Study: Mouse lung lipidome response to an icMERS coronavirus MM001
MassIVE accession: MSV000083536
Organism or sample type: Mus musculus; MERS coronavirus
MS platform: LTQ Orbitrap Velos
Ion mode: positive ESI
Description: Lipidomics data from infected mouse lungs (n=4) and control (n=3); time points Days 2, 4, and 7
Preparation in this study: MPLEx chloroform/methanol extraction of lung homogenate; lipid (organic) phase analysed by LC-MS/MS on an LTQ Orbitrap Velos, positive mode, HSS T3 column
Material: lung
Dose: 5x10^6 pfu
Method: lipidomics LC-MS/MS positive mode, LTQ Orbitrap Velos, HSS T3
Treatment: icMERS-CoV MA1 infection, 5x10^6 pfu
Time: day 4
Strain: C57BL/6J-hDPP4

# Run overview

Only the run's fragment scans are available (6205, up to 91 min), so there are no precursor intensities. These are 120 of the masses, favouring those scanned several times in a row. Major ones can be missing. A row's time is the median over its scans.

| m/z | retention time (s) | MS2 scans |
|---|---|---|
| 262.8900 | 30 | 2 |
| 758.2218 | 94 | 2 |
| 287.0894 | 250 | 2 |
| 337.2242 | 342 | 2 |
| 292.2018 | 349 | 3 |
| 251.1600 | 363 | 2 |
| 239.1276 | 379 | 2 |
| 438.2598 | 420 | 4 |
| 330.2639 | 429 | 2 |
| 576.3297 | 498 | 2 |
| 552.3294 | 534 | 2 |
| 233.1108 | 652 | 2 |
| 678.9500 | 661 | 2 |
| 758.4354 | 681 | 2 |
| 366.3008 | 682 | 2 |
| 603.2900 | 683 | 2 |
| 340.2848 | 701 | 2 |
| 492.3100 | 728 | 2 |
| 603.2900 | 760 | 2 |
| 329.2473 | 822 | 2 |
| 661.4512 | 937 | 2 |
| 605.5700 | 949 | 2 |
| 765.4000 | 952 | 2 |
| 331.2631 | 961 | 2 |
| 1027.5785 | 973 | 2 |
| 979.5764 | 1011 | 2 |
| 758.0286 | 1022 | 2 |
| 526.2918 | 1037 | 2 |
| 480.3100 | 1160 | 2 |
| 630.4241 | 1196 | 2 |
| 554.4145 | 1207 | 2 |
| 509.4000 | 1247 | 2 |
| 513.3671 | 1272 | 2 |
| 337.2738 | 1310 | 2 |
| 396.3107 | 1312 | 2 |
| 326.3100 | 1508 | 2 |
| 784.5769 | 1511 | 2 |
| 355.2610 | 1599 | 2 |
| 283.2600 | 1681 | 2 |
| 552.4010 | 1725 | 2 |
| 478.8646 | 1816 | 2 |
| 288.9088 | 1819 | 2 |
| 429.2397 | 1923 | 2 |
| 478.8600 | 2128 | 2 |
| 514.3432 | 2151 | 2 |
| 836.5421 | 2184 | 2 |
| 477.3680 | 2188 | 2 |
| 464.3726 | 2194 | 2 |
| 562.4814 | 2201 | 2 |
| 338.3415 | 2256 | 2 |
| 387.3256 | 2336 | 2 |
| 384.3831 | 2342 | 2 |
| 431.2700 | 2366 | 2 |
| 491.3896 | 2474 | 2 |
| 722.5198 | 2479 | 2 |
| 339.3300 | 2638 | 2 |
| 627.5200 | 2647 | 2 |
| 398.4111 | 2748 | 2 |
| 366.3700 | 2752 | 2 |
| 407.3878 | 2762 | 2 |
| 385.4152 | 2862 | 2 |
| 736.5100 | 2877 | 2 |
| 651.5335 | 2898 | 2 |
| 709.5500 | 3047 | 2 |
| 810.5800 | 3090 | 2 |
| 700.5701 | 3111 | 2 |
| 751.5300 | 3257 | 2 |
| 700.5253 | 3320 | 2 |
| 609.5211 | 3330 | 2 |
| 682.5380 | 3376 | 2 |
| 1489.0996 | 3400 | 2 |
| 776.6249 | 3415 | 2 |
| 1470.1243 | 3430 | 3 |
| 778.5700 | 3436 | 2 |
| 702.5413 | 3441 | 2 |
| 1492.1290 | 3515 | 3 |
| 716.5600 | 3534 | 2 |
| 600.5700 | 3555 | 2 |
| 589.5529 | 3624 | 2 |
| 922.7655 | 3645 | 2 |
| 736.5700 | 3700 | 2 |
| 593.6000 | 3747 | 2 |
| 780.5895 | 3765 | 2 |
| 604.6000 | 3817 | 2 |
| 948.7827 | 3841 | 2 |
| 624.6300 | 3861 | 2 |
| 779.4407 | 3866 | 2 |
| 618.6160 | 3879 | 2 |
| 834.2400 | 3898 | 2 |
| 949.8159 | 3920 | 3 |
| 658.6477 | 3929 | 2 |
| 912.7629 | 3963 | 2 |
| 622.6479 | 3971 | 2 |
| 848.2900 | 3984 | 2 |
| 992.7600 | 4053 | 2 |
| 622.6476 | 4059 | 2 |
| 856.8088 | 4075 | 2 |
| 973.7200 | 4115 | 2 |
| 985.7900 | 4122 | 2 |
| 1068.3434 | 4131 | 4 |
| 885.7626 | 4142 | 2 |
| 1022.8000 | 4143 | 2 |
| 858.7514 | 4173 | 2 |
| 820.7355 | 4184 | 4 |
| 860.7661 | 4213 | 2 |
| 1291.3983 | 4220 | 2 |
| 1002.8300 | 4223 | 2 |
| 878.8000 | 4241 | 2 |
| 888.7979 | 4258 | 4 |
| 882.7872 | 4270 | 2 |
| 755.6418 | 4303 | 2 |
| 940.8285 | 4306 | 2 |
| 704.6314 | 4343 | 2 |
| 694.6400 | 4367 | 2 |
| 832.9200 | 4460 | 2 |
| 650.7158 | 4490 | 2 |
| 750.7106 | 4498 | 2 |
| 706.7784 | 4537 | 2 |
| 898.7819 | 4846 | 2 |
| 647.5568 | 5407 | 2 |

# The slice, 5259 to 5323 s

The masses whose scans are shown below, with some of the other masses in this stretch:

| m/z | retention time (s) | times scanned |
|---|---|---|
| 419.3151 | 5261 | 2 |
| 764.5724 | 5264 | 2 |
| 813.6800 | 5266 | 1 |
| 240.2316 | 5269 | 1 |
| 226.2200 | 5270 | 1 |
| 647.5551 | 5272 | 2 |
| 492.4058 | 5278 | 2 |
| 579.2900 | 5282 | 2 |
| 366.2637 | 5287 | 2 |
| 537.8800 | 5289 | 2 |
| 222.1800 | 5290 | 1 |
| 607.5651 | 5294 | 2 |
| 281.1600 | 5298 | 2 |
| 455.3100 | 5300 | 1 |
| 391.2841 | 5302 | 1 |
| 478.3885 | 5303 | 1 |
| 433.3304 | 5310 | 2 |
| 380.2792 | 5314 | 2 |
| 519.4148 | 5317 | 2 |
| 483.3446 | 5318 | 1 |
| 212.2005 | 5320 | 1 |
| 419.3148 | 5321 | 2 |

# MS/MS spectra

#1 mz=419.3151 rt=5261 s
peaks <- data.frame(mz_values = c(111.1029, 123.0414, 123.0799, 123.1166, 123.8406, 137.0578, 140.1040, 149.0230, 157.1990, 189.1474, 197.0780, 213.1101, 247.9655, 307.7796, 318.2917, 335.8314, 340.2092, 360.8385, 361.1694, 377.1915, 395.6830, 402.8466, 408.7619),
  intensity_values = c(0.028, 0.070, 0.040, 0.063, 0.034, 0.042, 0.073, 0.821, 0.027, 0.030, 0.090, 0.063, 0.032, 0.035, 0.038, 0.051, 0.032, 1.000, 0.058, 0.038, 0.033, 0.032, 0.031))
Best ion formula, uncertain: C26H43O4+. This scan alone may not settle the call.

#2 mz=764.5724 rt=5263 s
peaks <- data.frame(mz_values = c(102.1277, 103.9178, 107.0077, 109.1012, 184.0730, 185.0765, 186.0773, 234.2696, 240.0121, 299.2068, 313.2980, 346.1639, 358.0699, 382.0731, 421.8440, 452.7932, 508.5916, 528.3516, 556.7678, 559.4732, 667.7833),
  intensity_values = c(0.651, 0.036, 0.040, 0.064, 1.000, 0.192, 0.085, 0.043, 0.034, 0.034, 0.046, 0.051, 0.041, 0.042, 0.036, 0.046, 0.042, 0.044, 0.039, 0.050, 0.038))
Low-mass fragments fit 109.1012 C8H13+, 102.1277 C6H16N+. No confident formula. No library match.

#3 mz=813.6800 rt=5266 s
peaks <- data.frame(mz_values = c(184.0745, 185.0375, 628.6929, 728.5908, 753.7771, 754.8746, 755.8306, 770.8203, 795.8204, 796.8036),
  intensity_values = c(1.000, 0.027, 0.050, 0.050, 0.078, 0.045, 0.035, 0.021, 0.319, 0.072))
SM 42:2;O2, C47H93N2O6P, [M+H]+; sphingomyelin by its class-specific fragments.
Peak assignments: 728.5908 C42H83NO6P+ loss of C5H11N

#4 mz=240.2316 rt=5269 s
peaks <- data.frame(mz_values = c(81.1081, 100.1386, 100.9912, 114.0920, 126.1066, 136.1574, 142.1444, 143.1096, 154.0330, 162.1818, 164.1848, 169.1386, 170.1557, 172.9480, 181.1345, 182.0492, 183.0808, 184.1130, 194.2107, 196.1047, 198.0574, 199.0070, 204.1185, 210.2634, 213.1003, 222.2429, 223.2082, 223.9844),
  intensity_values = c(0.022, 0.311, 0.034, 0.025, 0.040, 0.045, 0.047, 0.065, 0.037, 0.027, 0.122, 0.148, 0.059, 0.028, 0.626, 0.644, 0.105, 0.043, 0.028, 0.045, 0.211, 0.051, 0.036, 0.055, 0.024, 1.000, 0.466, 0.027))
Best ion formula, uncertain: C15H30NO+. Much of the strong signal is not assigned to this ion.

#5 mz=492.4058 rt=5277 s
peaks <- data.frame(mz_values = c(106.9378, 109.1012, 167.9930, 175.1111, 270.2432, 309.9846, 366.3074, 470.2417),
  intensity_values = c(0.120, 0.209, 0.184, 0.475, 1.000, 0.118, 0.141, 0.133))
Low-mass fragments fit 109.1012 C8H13+. Candidate ion formulas, none certain: C30H54NO4+ 0.22. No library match.

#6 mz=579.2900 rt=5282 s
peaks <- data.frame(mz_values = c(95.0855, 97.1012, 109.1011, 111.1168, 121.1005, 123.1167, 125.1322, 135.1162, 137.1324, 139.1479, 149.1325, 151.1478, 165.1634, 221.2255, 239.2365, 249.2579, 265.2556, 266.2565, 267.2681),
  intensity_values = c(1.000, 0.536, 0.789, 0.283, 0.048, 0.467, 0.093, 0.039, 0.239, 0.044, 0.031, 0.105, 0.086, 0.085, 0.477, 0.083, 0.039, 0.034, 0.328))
Low-mass fragments fit 165.1634 C12H21+, 151.1478 C11H19+, 137.1324 C10H17+, 125.1322 C9H17+, 123.1167 C9H15+, 111.1168 C8H15+, 109.1011 C8H13+, 97.1012 C7H13+, 95.0855 C7H11+. Candidate ion formulas, none certain: C32H44NaO8+ 0.10; C29H43N2O10+ 0.09. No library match.

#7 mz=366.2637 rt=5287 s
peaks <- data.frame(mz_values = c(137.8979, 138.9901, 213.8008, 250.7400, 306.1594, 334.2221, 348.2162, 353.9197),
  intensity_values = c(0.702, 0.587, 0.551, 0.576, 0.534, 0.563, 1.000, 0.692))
Best ion formula, uncertain: C21H36NO4+.

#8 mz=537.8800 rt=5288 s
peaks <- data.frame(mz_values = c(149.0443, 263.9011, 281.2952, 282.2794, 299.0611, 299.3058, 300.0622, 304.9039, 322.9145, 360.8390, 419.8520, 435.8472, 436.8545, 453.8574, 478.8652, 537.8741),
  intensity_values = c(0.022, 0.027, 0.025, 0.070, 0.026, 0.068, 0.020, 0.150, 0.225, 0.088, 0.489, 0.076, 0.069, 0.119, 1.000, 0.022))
Likely inorganic or metal-containing ion. (p = 0.80)

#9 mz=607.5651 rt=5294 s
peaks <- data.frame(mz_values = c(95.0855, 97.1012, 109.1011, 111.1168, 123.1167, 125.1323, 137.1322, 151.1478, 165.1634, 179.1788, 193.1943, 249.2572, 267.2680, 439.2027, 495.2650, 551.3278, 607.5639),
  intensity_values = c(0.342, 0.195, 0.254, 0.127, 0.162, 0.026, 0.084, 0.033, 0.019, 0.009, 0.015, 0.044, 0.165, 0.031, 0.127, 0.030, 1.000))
The ion is C39H75O4+. (p = 1.00). Likely class: Glycerolipids.
Peak assignments: 607.5639 C39H75O4+ (precursor); 267.2680 C18H35O+; 249.2572 C18H33+; 193.1943 C14H25+; 165.1634 C12H21+; 151.1478 C11H19+; 137.1322 C10H17+; 125.1323 C9H17+; 123.1167 C9H15+; 111.1168 C8H15+; 109.1011 C8H13+; 97.1012 C7H13+; 95.0855 C7H11+

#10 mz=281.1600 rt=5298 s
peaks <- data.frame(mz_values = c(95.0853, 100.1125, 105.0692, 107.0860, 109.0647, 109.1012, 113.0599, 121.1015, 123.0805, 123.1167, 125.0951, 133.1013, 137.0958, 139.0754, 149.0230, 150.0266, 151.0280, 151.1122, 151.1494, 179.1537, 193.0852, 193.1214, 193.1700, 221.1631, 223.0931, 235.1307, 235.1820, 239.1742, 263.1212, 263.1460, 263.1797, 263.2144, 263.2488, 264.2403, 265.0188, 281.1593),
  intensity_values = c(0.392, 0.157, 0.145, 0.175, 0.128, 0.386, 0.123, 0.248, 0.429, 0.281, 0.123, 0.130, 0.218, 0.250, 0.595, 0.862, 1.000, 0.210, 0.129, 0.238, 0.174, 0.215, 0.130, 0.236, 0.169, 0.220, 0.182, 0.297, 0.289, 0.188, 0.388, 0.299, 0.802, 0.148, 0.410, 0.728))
Low-mass fragments fit 100.1125 C6H14N+, 95.0853 C7H11+. No confident formula. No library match.

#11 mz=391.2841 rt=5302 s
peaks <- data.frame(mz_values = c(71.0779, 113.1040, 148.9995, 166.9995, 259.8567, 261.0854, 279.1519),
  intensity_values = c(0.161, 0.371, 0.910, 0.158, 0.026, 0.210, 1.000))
Best ion formula, uncertain: C24H39O4+. This scan alone may not settle the call. Much of the strong signal is not assigned to this ion.

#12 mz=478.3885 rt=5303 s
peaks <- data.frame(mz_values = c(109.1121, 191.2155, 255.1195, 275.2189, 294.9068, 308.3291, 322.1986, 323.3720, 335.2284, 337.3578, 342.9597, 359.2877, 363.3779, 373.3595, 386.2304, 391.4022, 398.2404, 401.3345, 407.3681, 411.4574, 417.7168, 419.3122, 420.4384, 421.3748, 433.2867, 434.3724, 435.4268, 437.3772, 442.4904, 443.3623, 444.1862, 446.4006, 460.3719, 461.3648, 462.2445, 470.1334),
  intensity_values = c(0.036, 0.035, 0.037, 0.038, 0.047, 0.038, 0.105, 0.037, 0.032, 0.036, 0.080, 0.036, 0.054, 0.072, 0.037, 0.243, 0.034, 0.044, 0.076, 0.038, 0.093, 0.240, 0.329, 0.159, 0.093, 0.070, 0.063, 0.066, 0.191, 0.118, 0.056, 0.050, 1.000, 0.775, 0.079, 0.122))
Best ion formula, uncertain: C29H52NO4+.

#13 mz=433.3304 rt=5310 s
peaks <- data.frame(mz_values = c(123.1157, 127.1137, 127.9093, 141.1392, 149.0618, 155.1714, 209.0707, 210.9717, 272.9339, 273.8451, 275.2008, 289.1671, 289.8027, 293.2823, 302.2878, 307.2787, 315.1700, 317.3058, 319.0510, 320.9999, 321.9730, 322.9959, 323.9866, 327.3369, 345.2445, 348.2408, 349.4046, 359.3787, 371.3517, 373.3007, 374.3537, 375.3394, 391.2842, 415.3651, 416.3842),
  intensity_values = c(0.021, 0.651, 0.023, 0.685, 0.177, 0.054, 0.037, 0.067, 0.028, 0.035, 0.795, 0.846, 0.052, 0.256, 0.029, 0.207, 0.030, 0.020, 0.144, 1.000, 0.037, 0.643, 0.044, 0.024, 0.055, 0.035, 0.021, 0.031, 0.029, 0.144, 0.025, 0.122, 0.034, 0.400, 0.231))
Best ion formula, uncertain: C27H45O4+. Much of the strong signal is not assigned to this ion.

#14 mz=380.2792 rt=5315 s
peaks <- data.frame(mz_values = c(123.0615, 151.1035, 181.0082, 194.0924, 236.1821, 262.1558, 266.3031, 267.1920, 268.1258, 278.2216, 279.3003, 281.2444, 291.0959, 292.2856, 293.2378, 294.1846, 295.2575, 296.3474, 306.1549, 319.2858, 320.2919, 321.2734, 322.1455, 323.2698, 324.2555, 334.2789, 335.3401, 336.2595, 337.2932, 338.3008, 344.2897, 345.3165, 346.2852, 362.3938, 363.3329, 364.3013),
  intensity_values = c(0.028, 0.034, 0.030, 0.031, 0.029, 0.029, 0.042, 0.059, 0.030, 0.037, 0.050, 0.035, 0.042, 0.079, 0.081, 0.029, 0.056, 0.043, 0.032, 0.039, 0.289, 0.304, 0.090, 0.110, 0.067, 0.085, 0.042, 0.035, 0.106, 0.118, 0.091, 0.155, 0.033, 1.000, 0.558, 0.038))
Best ion formula, uncertain: C22H38NO4+. Much of the strong signal is not assigned to this ion.

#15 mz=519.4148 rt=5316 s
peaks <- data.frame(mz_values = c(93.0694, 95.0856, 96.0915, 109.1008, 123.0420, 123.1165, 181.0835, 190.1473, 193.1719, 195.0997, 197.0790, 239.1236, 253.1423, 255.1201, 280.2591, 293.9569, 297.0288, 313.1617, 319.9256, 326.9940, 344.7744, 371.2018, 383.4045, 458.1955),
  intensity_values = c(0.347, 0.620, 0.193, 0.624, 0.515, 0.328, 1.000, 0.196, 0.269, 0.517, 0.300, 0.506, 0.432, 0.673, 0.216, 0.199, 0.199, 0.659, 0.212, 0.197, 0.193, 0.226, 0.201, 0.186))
Low-mass fragments fit 123.1165 C9H15+, 109.1008 C8H13+, 95.0856 C7H11+, 93.0694 C7H9+. No confident formula. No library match.

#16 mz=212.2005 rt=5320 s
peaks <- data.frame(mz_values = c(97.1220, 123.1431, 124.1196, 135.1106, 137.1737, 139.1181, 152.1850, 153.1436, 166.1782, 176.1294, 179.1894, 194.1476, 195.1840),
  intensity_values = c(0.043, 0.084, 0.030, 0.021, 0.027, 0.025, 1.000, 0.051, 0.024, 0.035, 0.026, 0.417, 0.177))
Best ion formula, uncertain: C13H26NO+. Much of the strong signal is not assigned to this ion.

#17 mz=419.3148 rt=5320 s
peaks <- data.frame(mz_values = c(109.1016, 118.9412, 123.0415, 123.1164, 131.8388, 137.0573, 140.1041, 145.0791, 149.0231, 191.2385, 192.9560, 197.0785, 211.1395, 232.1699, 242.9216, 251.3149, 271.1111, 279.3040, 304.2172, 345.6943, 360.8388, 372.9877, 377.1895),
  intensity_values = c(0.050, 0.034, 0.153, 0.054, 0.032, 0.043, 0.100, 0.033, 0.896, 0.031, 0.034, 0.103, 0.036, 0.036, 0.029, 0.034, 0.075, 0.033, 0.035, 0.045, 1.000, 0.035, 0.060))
Ion C26H43O4+, likely [M+H]+ of C26H42O4; structure open.

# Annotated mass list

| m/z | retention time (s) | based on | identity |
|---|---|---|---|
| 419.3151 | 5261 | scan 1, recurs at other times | tentatively C26H43O4+ (perhaps background, or a peak's tail) |
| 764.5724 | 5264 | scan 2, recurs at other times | unknown (perhaps background, or a peak's tail) |
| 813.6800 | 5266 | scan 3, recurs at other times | SM 42:2;O2, C47H93N2O6P [M+H]+ (perhaps background, or a peak's tail) |
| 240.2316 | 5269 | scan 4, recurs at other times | tentatively C15H30NO+ (the spectrum may be mixed) (perhaps background, or a peak's tail) |
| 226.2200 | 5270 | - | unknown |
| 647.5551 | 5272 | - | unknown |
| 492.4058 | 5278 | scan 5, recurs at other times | unknown (perhaps background, or a peak's tail) |
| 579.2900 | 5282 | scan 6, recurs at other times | unknown (perhaps background, or a peak's tail) |
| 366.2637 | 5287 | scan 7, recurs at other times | tentatively C21H36NO4+ (perhaps background, or a peak's tail) |
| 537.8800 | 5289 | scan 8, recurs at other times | probably an inorganic or metal-containing ion (perhaps background, or a peak's tail) |
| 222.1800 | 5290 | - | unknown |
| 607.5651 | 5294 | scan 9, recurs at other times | C39H75O4+ (perhaps background, or a peak's tail) |
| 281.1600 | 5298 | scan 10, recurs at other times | unknown (perhaps background, or a peak's tail) |
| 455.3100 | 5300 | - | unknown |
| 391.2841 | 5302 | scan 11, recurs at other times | tentatively C24H39O4+ (the spectrum may be mixed) (perhaps background, or a peak's tail) |
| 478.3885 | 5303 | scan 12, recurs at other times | tentatively C29H52NO4+ (perhaps background, or a peak's tail) |
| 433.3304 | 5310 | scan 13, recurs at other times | tentatively C27H45O4+ (the spectrum may be mixed) (perhaps background, or a peak's tail) |
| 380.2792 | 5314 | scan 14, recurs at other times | tentatively C22H38NO4+ (the spectrum may be mixed) (perhaps background, or a peak's tail) |
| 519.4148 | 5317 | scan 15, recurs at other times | unknown (perhaps background, or a peak's tail) |
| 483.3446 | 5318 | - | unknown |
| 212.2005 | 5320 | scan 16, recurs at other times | tentatively C13H26NO+ (the spectrum may be mixed) (perhaps background, or a peak's tail) |
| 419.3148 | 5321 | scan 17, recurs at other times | probably C26H42O4 [M+H]+ (perhaps background, or a peak's tail) |